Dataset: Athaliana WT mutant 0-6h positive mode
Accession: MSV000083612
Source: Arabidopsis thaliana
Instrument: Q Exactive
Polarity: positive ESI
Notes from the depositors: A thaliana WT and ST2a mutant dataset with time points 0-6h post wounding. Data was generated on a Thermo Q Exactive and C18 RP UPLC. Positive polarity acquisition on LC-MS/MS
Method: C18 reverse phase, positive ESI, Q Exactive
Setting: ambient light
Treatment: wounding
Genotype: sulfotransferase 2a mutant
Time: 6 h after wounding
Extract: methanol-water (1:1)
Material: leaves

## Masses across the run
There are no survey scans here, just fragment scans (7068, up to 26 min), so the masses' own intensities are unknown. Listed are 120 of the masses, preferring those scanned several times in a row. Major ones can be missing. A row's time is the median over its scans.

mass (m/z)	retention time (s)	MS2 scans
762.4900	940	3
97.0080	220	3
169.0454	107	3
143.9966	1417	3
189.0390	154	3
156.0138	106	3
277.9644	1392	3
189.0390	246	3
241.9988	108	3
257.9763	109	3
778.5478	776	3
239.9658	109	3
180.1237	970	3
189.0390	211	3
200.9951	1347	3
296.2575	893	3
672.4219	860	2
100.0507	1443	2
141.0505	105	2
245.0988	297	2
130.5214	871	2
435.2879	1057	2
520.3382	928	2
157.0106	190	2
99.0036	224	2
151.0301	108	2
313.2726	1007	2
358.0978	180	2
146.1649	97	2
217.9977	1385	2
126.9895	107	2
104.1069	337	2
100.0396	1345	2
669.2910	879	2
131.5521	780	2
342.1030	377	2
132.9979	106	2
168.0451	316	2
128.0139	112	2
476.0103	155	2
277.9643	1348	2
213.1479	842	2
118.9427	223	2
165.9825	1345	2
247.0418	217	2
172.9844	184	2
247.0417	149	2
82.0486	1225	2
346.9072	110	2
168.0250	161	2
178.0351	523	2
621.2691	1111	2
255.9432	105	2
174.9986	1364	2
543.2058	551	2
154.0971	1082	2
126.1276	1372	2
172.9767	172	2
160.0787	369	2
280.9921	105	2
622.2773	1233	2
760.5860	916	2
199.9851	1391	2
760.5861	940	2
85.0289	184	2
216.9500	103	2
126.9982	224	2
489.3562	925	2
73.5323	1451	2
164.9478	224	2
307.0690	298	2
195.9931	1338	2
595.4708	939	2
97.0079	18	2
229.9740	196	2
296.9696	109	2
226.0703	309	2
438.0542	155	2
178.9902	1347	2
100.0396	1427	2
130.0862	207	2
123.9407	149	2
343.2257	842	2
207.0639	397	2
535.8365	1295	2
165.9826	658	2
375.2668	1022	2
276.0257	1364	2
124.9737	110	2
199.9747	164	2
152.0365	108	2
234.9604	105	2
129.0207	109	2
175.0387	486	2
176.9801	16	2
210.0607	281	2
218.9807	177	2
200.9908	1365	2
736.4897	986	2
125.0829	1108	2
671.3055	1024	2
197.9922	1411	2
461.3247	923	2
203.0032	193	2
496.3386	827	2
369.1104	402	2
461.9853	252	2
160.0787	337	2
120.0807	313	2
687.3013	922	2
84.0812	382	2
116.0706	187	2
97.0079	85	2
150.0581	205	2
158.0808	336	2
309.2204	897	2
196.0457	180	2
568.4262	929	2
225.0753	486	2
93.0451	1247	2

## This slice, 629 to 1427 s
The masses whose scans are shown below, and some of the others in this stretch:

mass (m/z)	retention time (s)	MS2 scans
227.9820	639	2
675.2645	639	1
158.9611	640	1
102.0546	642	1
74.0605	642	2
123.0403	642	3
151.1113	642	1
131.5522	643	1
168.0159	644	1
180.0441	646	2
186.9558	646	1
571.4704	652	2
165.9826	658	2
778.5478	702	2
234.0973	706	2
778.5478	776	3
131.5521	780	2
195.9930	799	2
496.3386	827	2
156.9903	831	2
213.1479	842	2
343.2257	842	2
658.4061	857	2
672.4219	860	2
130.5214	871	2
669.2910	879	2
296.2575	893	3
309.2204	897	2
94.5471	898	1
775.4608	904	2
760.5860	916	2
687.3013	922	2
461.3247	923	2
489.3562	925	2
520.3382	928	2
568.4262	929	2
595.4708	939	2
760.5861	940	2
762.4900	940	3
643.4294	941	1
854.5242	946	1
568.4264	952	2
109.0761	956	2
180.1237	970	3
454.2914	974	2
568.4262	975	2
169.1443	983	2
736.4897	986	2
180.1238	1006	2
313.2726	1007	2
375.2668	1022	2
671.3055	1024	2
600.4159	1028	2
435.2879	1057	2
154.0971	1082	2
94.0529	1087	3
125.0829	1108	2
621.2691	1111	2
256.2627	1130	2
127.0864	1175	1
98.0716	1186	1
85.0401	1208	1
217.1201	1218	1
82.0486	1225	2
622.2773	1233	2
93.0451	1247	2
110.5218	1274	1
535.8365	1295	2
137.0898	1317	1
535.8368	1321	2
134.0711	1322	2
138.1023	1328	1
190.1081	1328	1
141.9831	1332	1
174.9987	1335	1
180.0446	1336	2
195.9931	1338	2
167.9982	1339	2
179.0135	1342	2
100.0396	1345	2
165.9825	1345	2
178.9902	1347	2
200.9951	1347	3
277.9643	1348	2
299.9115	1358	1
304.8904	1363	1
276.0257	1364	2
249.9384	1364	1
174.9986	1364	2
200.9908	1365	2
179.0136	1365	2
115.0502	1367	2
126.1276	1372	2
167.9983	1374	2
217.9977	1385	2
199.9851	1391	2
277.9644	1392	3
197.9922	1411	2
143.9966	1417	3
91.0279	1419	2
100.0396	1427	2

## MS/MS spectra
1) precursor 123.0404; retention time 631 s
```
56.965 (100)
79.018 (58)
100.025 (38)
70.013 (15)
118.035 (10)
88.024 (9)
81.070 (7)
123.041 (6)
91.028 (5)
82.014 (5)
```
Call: No confident match or formula.

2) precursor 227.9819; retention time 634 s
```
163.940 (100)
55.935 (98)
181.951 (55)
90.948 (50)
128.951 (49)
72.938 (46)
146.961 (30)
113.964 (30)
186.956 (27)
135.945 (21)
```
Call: Reads as inorganic or metal-containing ion.

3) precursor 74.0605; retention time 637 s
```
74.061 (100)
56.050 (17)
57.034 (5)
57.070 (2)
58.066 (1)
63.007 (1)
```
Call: Tentative composition C3H8NO+.
Candidates for C3H7NO [M+H]+, with the chance of each:
- 2-aminoprop-2-en-1-ol, C=C(N)CO, p=0.15
- N-Methylacetamide, CNC(C)=O, p=0.11
- Propanamide, CCC(N)=O, p=0.09
- 3-aminoprop-2-en-1-ol, NC=CCO, p=0.08
- Aminoacetone, CC(=O)CN, p=0.07
- other, p=0.50
Peak assignments:
- m/z 56.050 C3H6N+
- m/z 57.034 C3H5O+
- m/z 74.061 C3H8NO+ precursor

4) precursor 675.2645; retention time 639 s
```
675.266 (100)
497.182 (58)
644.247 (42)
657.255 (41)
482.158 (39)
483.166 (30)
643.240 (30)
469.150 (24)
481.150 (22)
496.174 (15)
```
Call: Ranked ion formulas (unconfirmed): C34H43O14+, score 0.72; C35H39N4O10+, score 0.23. Top candidate: [M+H]+ of C34H42O14. Under C34H43O14+: assigned product ions: 657.255 C34H41O13+, 643.240 C33H39O13+, 497.182 C27H29O9+, 483.166 C26H27O9+, 481.150 C26H25O9+, 469.150 C25H25O9+. Losses from the precursor: H2O to 657.255, CH4O to 643.240.

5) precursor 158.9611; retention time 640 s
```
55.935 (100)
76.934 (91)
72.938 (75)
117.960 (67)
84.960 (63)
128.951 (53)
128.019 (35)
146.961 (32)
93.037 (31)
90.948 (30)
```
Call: Reads as inorganic or metal-containing ion.

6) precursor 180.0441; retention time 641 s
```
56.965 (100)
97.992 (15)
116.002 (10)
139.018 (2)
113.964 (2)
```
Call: Probably not a sample metabolite as such: calcium adduct ion, CaC6H10N3O+.

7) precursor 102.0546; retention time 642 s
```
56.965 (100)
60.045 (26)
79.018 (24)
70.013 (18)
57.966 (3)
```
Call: C4H8NO2+; most likely C4H7NO2 as [M+H]+. No structure assigned. Much of the strong signal is not assigned to this ion.

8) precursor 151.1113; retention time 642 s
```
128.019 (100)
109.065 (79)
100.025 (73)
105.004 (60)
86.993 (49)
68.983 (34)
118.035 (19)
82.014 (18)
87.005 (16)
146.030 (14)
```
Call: C10H15O+; most likely C10H14O as [M+H]+. No structure assigned. Much of the strong signal is not assigned to this ion.

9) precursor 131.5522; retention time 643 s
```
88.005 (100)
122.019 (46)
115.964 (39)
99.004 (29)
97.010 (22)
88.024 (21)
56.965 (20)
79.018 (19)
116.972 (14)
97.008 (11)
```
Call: No annotation.

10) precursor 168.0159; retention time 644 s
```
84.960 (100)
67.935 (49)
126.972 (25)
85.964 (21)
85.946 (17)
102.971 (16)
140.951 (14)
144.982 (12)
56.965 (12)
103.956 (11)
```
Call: Reads as inorganic or metal-containing ion.

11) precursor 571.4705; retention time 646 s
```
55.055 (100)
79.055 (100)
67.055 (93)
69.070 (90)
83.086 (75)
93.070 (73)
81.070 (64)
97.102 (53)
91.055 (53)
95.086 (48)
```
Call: Tentative composition C37H63O4+.
Peak assignments:
- m/z 55.055 C4H7+
- m/z 67.055 C5H7+
- m/z 69.070 C5H9+
- m/z 79.055 C6H7+
- m/z 81.070 C6H9+
- m/z 83.086 C6H11+
- m/z 91.055 C7H7+
- m/z 93.070 C7H9+
- m/z 95.086 C7H11+
- m/z 97.102 C7H13+

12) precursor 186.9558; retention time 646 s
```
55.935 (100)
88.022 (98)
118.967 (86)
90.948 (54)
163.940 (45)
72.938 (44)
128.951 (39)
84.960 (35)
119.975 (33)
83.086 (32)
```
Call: Reads as inorganic or metal-containing ion.

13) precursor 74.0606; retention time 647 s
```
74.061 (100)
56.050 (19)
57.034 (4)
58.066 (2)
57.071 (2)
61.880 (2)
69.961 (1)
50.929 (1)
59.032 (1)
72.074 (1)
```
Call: Tentative composition C3H8NO+.
Candidates for C3H7NO [M+H]+, with the chance of each:
- 2-aminoprop-2-en-1-ol, C=C(N)CO, p=0.15
- N-Methylacetamide, CNC(C)=O, p=0.11
- Propanamide, CCC(N)=O, p=0.09
- 3-aminoprop-2-en-1-ol, NC=CCO, p=0.08
- Aminoacetone, CC(=O)CN, p=0.07
- other, p=0.50
Peak assignments:
- m/z 56.050 C3H6N+
- m/z 57.034 C3H5O+
- m/z 74.061 C3H8NO+ precursor

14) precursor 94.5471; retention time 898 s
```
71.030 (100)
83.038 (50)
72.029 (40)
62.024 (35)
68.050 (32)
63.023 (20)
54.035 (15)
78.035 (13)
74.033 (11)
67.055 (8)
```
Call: No confident match or formula.

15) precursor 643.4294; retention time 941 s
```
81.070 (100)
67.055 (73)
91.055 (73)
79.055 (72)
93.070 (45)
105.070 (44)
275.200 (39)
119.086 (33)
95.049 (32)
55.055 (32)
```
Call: Ranked ion formulas (unconfirmed): C37H59N2O7+, score 0.38. Small ions: 119.086 C9H11+, 105.070 C8H9+, 95.049 C6H7O+, 93.070 C7H9+, 91.055 C7H7+, 81.070 C6H9+, 79.055 C6H7+, 67.055 C5H7+, 55.055 C4H7+.

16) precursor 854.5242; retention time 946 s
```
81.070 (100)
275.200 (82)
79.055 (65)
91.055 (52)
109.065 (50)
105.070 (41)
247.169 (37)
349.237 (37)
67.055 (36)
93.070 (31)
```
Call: Tentative composition C45H76NO14+.
Peak assignments:
- m/z 67.055 C5H7+
- m/z 79.055 C6H7+
- m/z 81.070 C6H9+
- m/z 91.055 C7H7+
- m/z 93.070 C7H9+
- m/z 105.070 C8H9+
- m/z 109.065 C7H9O+
- m/z 247.169 C16H23O2+
- m/z 275.200 C18H27O2+
- m/z 349.237 C21H33O4+

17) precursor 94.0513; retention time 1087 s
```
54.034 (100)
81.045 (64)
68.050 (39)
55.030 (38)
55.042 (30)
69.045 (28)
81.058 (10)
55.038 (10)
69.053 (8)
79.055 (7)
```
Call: Small ions: 81.045 C4H5N2+, 55.030 C2H3N2+, 54.034 C3H4N+.

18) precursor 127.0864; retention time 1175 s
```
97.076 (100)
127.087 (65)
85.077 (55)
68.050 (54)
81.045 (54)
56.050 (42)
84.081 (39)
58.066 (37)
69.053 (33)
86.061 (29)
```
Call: C6H11N2O+; most likely C6H10N2O as [M+H]+. No structure assigned.
Peak assignments:
- m/z 56.050 C3H6N+
- m/z 58.066 C3H8N+
- m/z 68.050 C4H6N+
- m/z 81.045 C4H5N2+
- m/z 84.081 C5H10N+
- m/z 85.077 C4H9N2+
- m/z 86.061 C4H8NO+
- m/z 97.076 C5H9N2+
- m/z 127.087 C6H11N2O+ precursor

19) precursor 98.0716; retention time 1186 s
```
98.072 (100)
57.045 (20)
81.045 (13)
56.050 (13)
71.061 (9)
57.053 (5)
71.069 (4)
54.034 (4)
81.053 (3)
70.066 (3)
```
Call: Ranked ion formulas (unconfirmed): C4H8N3+, score 0.84. Top candidate: [M+H]+ of C4H7N3. Under C4H8N3+: fragment formulas: 81.045 C4H5N2+, 71.061 C3H7N2+, 57.045 C2H5N2+, 56.050 C3H6N+, 54.034 C3H4N+. Losses from the precursor: NH3 to 81.045, HCN to 71.061.

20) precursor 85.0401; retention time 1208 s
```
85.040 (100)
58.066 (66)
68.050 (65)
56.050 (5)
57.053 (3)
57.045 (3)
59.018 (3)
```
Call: No confident match or formula.

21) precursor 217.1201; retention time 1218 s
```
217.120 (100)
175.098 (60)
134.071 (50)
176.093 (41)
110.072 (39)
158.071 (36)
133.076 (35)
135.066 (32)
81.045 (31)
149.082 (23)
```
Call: Tentative composition C10H13N6+.
Peak assignments:
- m/z 81.045 C4H5N2+
- m/z 110.072 C5H8N3+
- m/z 133.076 C8H9N2+
- m/z 134.071 C7H8N3+
- m/z 135.066 C6H7N4+
- m/z 149.082 C7H9N4+
- m/z 158.071 C9H8N3+
- m/z 175.098 C9H11N4+
- m/z 176.093 C8H10N5+
- m/z 217.120 C10H13N6+ precursor

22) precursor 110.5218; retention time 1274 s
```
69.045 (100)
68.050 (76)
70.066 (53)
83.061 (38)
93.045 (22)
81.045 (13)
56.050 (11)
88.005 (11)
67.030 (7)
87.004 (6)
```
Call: Unassigned.

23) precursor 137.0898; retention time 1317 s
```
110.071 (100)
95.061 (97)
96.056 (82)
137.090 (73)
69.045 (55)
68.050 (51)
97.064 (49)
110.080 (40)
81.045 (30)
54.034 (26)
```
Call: Tentative composition C7H10N3+. What was isolated is the M+1 isotope of that ion.

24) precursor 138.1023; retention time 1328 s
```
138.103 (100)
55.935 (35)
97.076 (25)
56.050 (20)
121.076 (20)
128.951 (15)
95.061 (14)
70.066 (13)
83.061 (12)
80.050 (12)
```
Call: Ion formula C7H12N3+; adduct and structure open.
Peak assignments:
- m/z 56.050 C3H6N+
- m/z 70.066 C4H8N+
- m/z 80.050 C5H6N+
- m/z 83.061 C4H7N2+
- m/z 95.061 C5H7N2+
- m/z 97.076 C5H9N2+
- m/z 121.076 C7H9N2+
- m/z 138.103 C7H12N3+ precursor

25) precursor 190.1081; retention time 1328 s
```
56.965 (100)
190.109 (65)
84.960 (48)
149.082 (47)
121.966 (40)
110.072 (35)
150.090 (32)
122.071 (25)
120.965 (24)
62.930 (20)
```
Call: Tentative composition C9H12N5+. A better scan would help confirm this. Much of the strong signal is not assigned to this ion.

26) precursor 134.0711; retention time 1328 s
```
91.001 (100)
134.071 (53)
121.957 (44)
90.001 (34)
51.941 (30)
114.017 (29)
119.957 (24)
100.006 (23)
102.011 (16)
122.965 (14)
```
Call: C7H8N3+; most likely C7H7N3 as [M+H]+. No structure assigned. Much of the strong signal is not assigned to this ion.

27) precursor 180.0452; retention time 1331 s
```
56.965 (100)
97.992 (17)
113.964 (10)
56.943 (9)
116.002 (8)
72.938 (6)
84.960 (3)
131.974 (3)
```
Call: Probably not a sample metabolite as such: calcium adduct ion, CaC6H10N3O+.

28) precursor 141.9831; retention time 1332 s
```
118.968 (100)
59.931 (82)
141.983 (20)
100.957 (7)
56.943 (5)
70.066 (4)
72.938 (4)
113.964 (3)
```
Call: Reads as inorganic or metal-containing ion. A better scan would help confirm this.

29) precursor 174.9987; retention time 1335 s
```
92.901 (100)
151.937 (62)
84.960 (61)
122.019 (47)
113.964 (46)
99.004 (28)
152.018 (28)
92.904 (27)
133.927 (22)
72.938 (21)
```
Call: Reads as inorganic or metal-containing ion.

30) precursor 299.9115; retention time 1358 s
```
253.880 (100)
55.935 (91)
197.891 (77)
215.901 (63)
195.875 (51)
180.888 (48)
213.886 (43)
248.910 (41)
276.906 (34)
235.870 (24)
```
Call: Reads as inorganic or metal-containing ion.

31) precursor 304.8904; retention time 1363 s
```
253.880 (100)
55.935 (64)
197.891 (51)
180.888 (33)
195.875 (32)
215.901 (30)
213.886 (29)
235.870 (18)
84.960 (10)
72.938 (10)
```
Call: Reads as inorganic or metal-containing ion.

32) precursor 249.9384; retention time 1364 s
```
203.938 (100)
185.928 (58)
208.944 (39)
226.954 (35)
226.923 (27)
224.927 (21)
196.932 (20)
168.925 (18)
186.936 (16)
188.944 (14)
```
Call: Reads as inorganic or metal-containing ion.

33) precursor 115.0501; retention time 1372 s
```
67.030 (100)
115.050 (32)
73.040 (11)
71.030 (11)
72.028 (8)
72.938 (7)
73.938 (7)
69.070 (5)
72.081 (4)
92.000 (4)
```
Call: Tentative composition C4H7N2O2+.
Peak assignments:
- m/z 67.030 C3H3N2+
- m/z 73.040 C2H5N2O+
- m/z 115.050 C4H7N2O2+ precursor

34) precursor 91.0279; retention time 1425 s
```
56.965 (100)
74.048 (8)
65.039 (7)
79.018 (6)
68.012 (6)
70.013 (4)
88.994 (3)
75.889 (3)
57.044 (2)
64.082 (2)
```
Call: Unassigned.

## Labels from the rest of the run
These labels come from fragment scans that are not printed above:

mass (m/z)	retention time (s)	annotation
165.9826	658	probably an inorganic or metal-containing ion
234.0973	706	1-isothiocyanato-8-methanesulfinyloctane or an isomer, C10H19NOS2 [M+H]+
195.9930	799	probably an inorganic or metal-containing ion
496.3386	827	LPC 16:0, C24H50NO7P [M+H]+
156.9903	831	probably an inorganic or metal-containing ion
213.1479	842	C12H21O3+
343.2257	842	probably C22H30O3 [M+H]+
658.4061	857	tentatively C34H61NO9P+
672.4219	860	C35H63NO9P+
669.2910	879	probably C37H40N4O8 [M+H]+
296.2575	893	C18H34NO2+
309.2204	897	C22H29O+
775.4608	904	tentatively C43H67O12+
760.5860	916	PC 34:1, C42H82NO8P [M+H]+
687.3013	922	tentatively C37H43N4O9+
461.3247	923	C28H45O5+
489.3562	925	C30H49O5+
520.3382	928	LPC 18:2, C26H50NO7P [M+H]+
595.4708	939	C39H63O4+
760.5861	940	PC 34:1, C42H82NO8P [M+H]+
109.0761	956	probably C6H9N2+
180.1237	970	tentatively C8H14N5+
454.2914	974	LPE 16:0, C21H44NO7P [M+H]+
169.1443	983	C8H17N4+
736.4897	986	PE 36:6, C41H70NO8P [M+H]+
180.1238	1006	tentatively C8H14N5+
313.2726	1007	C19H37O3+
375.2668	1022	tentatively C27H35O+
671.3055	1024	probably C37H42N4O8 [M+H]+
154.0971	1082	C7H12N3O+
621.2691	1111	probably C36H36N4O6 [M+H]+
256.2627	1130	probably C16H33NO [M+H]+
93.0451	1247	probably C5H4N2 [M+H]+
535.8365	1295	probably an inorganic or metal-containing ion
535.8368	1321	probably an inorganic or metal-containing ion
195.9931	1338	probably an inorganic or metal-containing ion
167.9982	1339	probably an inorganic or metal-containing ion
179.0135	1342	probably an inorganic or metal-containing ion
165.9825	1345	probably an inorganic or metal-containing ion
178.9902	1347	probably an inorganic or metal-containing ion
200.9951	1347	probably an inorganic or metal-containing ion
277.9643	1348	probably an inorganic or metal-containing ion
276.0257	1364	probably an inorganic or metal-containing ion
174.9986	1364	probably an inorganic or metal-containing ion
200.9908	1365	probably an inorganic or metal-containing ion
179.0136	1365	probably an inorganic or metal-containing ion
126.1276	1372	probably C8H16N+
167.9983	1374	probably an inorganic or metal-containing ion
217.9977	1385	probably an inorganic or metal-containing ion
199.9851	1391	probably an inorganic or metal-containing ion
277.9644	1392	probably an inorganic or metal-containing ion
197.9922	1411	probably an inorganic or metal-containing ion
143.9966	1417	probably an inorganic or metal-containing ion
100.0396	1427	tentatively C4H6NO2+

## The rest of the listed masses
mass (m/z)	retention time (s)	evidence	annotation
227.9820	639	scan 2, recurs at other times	probably an inorganic or metal-containing ion (perhaps background, or a peak's tail)
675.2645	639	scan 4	unknown
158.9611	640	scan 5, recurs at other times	probably an inorganic or metal-containing ion (perhaps background, or a peak's tail)
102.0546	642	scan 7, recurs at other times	probably C4H7NO2 [M+H]+ (the spectrum may be mixed) (perhaps background, or a peak's tail)
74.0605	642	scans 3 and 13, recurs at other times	tentatively C3H8NO+ (perhaps background, or a peak's tail)
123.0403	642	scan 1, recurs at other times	unknown (perhaps background, or a peak's tail)
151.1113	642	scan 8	probably C10H14O [M+H]+ (the spectrum may be mixed)
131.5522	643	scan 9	unknown
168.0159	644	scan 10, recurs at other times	probably an inorganic or metal-containing ion (perhaps background, or a peak's tail)
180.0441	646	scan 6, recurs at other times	probably a calcium adduct ion (perhaps background, or a peak's tail)
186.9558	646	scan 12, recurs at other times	probably an inorganic or metal-containing ion (perhaps background, or a peak's tail)
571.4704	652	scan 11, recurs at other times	tentatively C37H63O4+ (perhaps background, or a peak's tail)
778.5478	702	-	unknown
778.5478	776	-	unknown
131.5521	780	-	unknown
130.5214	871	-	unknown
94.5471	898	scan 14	unknown
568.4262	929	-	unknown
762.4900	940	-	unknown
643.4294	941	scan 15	unknown
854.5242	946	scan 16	tentatively C45H76NO14+
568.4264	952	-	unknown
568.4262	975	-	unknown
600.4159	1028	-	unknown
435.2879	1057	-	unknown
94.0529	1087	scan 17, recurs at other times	unknown (perhaps background, or a peak's tail)
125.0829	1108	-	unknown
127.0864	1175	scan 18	probably C6H10N2O [M+H]+
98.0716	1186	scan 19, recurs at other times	unknown (perhaps background, or a peak's tail)
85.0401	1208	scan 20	unknown
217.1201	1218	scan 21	tentatively C10H13N6+
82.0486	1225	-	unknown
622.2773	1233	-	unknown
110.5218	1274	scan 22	unknown
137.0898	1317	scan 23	perhaps an isotope peak of C7H10N3+
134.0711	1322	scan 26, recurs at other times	probably C7H7N3 [M+H]+ (the spectrum may be mixed) (perhaps background, or a peak's tail)
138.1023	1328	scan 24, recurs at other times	C7H12N3+ (perhaps background, or a peak's tail)
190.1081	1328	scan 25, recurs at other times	tentatively C9H12N5+ (the spectrum may be mixed) (perhaps background, or a peak's tail)
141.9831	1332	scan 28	probably an inorganic or metal-containing ion
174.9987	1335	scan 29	probably an inorganic or metal-containing ion
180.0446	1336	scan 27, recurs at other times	probably a calcium adduct ion (perhaps background, or a peak's tail)
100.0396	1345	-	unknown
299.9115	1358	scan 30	probably an inorganic or metal-containing ion
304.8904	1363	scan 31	probably an inorganic or metal-containing ion
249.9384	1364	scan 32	probably an inorganic or metal-containing ion
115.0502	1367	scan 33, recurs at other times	tentatively C4H7N2O2+ (perhaps background, or a peak's tail)
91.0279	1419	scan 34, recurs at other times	unknown (perhaps background, or a peak's tail)